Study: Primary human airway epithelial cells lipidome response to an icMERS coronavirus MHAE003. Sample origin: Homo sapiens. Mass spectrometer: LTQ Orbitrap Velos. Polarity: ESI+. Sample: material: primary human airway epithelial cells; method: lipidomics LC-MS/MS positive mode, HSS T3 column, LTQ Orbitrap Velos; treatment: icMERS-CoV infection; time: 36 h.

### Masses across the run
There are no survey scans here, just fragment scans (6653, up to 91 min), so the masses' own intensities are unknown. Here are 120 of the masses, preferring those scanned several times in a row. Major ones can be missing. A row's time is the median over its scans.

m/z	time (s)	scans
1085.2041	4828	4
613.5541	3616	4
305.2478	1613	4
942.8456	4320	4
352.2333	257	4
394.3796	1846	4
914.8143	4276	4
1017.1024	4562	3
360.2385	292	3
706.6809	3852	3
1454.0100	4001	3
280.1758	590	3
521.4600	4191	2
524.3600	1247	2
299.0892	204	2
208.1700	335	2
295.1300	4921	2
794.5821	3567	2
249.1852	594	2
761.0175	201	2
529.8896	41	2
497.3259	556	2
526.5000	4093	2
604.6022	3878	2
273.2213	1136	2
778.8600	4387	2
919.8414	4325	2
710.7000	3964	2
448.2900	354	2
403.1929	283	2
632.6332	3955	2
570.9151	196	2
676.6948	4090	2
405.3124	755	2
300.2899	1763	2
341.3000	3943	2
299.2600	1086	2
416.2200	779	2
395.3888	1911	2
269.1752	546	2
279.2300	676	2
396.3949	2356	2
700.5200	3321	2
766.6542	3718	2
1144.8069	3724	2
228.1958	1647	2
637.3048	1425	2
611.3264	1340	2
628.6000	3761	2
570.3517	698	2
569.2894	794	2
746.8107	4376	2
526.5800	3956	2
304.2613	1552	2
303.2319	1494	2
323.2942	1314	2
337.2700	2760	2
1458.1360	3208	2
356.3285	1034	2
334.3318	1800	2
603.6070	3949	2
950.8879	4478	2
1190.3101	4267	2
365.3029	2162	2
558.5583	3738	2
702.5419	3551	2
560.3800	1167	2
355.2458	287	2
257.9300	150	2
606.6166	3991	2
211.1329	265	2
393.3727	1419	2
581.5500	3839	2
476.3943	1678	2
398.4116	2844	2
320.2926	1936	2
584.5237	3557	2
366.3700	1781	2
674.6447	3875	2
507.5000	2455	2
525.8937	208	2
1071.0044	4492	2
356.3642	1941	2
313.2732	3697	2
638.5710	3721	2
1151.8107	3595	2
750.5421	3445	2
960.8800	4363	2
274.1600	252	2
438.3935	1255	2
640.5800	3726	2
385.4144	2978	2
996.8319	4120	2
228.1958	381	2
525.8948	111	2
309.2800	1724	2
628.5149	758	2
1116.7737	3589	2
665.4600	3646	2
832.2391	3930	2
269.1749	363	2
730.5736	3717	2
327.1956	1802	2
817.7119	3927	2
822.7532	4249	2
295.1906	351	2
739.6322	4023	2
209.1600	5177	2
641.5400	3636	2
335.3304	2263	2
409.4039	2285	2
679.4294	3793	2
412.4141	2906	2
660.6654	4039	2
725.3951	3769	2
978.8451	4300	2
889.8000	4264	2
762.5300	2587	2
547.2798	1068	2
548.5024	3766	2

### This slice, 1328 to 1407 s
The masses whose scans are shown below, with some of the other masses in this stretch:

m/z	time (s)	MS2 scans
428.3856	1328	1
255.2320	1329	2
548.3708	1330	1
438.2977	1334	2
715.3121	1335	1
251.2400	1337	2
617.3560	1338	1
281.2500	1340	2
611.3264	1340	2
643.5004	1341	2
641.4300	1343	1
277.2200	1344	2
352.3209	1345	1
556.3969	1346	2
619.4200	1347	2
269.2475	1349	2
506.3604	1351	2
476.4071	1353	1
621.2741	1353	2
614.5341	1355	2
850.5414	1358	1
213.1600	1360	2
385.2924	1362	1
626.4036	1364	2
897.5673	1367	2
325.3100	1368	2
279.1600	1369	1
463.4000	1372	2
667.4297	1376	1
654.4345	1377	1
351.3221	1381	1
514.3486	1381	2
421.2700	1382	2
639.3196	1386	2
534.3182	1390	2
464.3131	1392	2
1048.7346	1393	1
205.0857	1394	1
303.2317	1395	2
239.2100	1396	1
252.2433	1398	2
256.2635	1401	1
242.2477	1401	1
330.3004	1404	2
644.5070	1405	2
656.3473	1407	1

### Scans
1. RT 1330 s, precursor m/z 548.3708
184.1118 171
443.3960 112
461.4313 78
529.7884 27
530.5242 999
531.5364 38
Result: Tentative composition C28H55NO7P+. Some main peaks are unassigned, so the spectrum may be mixed.

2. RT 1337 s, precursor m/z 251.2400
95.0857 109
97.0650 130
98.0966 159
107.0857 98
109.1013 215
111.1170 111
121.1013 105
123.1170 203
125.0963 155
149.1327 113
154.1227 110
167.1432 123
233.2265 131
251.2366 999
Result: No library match. No formula scored well.

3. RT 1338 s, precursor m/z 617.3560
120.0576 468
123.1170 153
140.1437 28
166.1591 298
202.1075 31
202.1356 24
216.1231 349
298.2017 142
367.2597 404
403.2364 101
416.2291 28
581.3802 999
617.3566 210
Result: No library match. No formula scored well. Neutral losses: HCl to 581.3802. Small ions: 166.1591 C11H20N+, 123.1170 C9H15+.

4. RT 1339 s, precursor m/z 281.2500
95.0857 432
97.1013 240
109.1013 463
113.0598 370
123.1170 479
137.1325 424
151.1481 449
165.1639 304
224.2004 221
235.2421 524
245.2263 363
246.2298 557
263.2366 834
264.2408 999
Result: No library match. No formula scored well.

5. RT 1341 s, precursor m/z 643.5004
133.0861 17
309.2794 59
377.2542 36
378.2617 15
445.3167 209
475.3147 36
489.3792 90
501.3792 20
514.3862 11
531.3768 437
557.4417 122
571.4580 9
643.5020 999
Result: Reads as inorganic or metal-containing ion. A better scan would help confirm this.

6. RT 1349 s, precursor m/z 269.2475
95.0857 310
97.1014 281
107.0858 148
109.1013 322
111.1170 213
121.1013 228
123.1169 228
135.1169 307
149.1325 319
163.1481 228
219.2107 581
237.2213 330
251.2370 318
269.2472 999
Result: Ion formula C17H33O2+; adduct and structure open. Class: Fatty Acyls.
Peak formulas, by exact mass: m/z 95.0857 C7H11+; m/z 97.1014 C7H13+; m/z 107.0858 C8H11+; m/z 109.1013 C8H13+; m/z 111.1170 C8H15+; m/z 121.1013 C9H13+; m/z 123.1169 C9H15+; m/z 135.1169 C10H15+; m/z 219.2107 C16H27+; m/z 237.2213 C16H29O+ loss of CH4O; m/z 251.2370 C17H31O+ loss of H2O; m/z 269.2472 C17H33O2+ precursor

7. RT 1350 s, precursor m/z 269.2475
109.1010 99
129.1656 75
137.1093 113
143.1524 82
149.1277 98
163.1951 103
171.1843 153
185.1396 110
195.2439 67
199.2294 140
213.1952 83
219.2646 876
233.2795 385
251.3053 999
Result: Ion formula C17H33O2+; adduct and structure open. A better scan would help confirm this. Some main peaks are unassigned, so the spectrum may be mixed.

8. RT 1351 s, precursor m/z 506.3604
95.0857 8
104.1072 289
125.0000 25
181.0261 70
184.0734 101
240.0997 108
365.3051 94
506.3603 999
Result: Ion C26H53NO6P+, likely [M+H]+ of C26H52NO6P; structure open. Class: Glycerophospholipids.
Peak formulas, by exact mass: m/z 104.1072 C5H14NO+; m/z 125.0000 C2H6O4P+; m/z 181.0261 C5H10O5P+; m/z 184.0734 C5H15NO4P+; m/z 240.0997 C8H19NO5P+; m/z 365.3051 C23H41O3+; m/z 506.3603 C26H53NO6P+ precursor

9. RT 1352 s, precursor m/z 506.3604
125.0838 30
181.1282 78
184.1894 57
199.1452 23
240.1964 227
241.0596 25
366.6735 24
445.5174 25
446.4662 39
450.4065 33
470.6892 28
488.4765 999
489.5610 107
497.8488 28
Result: Ion formula C26H53NO6P+; adduct and structure open. A better scan would help confirm this.

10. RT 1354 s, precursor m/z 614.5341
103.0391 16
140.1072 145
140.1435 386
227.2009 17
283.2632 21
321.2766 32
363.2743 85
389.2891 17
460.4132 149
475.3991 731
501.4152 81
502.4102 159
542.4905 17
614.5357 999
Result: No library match. Candidate ion formulas, none certain: C36H72NO6+, score 0.81. If C36H72NO6+: fragments: 502.4102 C28H56NO6+, 501.4152 C29H57O6+, 475.3991 C27H55O6+, 363.2743 C19H39O6+, 321.2766 C21H37O2+.

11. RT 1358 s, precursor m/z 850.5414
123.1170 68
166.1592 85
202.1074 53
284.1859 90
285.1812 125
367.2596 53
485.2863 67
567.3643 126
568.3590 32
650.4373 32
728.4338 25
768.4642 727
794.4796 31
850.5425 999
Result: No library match. No formula scored well. Small ions: 166.1592 C11H20N+, 123.1170 C9H15+.

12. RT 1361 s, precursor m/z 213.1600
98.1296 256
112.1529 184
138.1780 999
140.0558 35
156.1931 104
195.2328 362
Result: Ion formula C11H21N2O2+; adduct and structure open. A better scan would help confirm this. Some main peaks are unassigned, so the spectrum may be mixed.

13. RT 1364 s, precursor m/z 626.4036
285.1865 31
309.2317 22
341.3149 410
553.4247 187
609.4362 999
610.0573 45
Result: Ion formula C37H56NO7+; adduct and structure open. A better scan would help confirm this. Some main peaks are unassigned, so the spectrum may be mixed.

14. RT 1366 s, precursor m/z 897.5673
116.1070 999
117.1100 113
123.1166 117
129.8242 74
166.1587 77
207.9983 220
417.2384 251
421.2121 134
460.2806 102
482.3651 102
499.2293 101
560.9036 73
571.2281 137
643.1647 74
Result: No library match. No formula scored well. Small ions: 166.1587 C11H20N+, 123.1166 C9H15+.

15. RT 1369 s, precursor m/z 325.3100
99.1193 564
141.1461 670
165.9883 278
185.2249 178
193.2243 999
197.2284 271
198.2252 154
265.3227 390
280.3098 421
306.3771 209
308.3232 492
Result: Ion formula C21H41O2+; adduct and structure open. A better scan would help confirm this. Some main peaks are unassigned, so the spectrum may be mixed.

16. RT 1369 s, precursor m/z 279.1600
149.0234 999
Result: [M+H]+ of C16H22O4; a weak lead is Dibutyl phthalate, CCCCOC(=O)c1ccccc1C(=O)OCCCC or something close to it. Class: Benzene and substituted derivatives.
Peak formulas, by exact mass: m/z 149.0234 C8H5O3+

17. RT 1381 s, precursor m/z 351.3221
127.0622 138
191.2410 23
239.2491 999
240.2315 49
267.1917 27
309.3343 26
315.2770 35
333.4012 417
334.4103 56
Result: Ion C19H39N6+, likely [M+H]+ of C19H38N6; structure open. A better scan would help confirm this.
Candidates for C19H38N6 [M+H]+, with the chance of each: CC(C)(C)CC(C)(C)Nc1nc(N)nc(NC(C)(C)CC(C)(C)C)n1 (in silico) (13%); other (87%)
Peak formulas, by exact mass: m/z 239.2491 C15H31N2+

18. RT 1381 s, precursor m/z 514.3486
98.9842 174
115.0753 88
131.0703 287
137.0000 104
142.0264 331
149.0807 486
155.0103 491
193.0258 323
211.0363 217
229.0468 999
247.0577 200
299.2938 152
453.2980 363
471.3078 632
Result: Tentative composition C24H53NO8P+.
Peak formulas, by exact mass: m/z 98.9842 H4O4P+; m/z 115.0753 C6H11O2+; m/z 131.0703 C6H11O3+; m/z 137.0000 C3H6O4P+; m/z 149.0807 C6H13O4+; m/z 155.0103 C3H8O5P+; m/z 193.0258 C6H10O5P+; m/z 211.0363 C6H12O6P+; m/z 229.0468 C6H14O7P+; m/z 247.0577 C6H16O8P+; m/z 299.2938 C19H39O2+; m/z 453.2980 C22H46O7P+ loss of C2H7NO; m/z 471.3078 C22H48O8P+ loss of C2H5N

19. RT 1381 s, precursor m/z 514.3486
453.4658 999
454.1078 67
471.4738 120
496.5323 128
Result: Tentative composition C24H53NO8P+. A better scan would help confirm this. Some main peaks are unassigned, so the spectrum may be mixed.

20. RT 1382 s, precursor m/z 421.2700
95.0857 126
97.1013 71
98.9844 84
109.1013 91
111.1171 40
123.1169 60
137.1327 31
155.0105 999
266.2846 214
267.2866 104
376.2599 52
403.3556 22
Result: Ion C21H42O6P+, likely [M+H]+ of C21H41O6P; structure open.
Peak formulas, by exact mass: m/z 95.0857 C7H11+; m/z 97.1013 C7H13+; m/z 98.9844 H4O4P+; m/z 109.1013 C8H13+; m/z 111.1171 C8H15+; m/z 123.1169 C9H15+; m/z 155.0105 C3H8O5P+

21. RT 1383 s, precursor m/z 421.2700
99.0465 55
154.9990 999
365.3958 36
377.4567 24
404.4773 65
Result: Tentative composition C21H42O6P+. A better scan would help confirm this.

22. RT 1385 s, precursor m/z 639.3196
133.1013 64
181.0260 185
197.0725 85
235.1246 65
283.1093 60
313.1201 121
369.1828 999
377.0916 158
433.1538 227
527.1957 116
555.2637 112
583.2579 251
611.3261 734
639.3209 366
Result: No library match. No formula scored well. Neutral losses: CO to 611.3261, C4H8 to 583.2579. Small ions: 133.1013 C10H13+.

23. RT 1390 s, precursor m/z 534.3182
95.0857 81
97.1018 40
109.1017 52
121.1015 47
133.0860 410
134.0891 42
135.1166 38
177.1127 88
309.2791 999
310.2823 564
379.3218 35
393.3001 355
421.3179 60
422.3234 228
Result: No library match. No formula scored well. Neutral losses: C2H8NO4P to 393.3001. Small ions: 109.1017 C8H13+, 95.0857 C7H11+.

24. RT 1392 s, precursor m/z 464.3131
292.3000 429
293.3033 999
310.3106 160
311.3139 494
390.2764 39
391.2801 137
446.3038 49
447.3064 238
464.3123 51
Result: Ion formula C23H47NO6P+; adduct and structure open.

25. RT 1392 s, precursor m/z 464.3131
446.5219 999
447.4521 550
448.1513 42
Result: Ion formula C23H47NO6P+; adduct and structure open. A better scan would help confirm this. Some main peaks are unassigned, so the spectrum may be mixed.

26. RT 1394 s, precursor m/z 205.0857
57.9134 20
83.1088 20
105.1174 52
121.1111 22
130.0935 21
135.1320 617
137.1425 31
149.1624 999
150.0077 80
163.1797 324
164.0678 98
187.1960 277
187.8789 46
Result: Ion formula C12H13O3+; adduct and structure open. A better scan would help confirm this. Some main peaks are unassigned, so the spectrum may be mixed.

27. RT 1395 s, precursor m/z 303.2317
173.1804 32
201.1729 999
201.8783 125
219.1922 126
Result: Ion formula C20H31O2+; adduct and structure open. A better scan would help confirm this. Some main peaks are unassigned, so the spectrum may be mixed.

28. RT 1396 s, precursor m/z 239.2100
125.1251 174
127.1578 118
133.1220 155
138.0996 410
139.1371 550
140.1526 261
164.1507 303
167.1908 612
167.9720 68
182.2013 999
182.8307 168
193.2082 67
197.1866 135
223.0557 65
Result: Tentative composition C14H27N2O+. A better scan would help confirm this. Some main peaks are unassigned, so the spectrum may be mixed.

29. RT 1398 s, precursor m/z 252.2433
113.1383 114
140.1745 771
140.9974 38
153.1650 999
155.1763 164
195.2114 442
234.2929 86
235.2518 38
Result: Ion C15H30N3+, likely [M+H]+ of C15H29N3; structure open. A better scan would help confirm this.
Peak formulas, by exact mass: m/z 153.1650 C11H21+ loss of C4H9N3; m/z 195.2114 C14H27+ loss of CH3N3

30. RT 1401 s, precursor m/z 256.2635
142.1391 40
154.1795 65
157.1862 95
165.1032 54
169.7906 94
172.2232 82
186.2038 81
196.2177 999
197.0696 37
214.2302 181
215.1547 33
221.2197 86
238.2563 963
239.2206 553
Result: Tentative composition C16H34NO+.

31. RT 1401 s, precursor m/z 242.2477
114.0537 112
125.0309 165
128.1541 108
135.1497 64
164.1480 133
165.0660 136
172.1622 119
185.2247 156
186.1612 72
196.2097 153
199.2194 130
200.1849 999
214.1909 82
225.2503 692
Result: Tentative composition C15H32NO+. A better scan would help confirm this.

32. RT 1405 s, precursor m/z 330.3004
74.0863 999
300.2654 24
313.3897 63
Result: Tentative composition C19H40NO3+. Some main peaks are unassigned, so the spectrum may be mixed.

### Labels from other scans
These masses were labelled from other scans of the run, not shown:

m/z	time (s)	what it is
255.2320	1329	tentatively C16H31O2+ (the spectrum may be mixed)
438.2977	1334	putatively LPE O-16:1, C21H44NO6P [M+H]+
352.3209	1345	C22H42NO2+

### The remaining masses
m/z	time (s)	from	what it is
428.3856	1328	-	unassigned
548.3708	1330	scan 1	tentatively C28H55NO7P+ (the spectrum may be mixed)
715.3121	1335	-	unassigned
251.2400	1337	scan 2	unassigned
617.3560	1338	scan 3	unassigned
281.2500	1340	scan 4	unassigned
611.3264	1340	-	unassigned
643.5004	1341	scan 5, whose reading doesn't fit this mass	unassigned
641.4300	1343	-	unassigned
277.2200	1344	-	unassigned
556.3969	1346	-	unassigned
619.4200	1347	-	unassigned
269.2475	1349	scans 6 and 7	C17H33O2+
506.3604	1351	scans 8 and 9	probably C26H52NO6P [M+H]+
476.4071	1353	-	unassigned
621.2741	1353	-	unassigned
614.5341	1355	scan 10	unassigned
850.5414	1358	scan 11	unassigned
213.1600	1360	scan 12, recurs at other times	probably C11H21N2O2+ (the spectrum may be mixed) (perhaps background, or a peak's tail)
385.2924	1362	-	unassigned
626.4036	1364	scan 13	probably C37H56NO7+ (the spectrum may be mixed)
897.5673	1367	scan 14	unassigned
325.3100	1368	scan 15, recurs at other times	probably C21H41O2+ (the spectrum may be mixed) (perhaps background, or a peak's tail)
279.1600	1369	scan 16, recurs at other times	tentatively Dibutyl phthalate or an isomer, C16H22O4 [M+H]+, usually a lab contaminant (perhaps background, or a peak's tail)
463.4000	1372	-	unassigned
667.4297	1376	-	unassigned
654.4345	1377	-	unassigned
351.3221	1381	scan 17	probably C19H38N6 [M+H]+
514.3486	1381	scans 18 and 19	tentatively C24H53NO8P+
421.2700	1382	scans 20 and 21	probably C21H41O6P [M+H]+
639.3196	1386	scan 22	unassigned
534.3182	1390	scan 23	unassigned
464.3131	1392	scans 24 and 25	probably C23H47NO6P+
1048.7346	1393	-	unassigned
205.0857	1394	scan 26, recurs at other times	probably C12H13O3+ (the spectrum may be mixed) (perhaps background, or a peak's tail)
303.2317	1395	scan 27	probably C20H31O2+ (the spectrum may be mixed)
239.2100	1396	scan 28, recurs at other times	tentatively C14H27N2O+ (the spectrum may be mixed) (perhaps background, or a peak's tail)
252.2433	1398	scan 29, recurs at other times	probably C15H29N3 [M+H]+ (perhaps background, or a peak's tail)
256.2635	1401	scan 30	tentatively C16H34NO+
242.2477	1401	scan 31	tentatively C15H32NO+
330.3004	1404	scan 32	tentatively C19H40NO3+ (the spectrum may be mixed)
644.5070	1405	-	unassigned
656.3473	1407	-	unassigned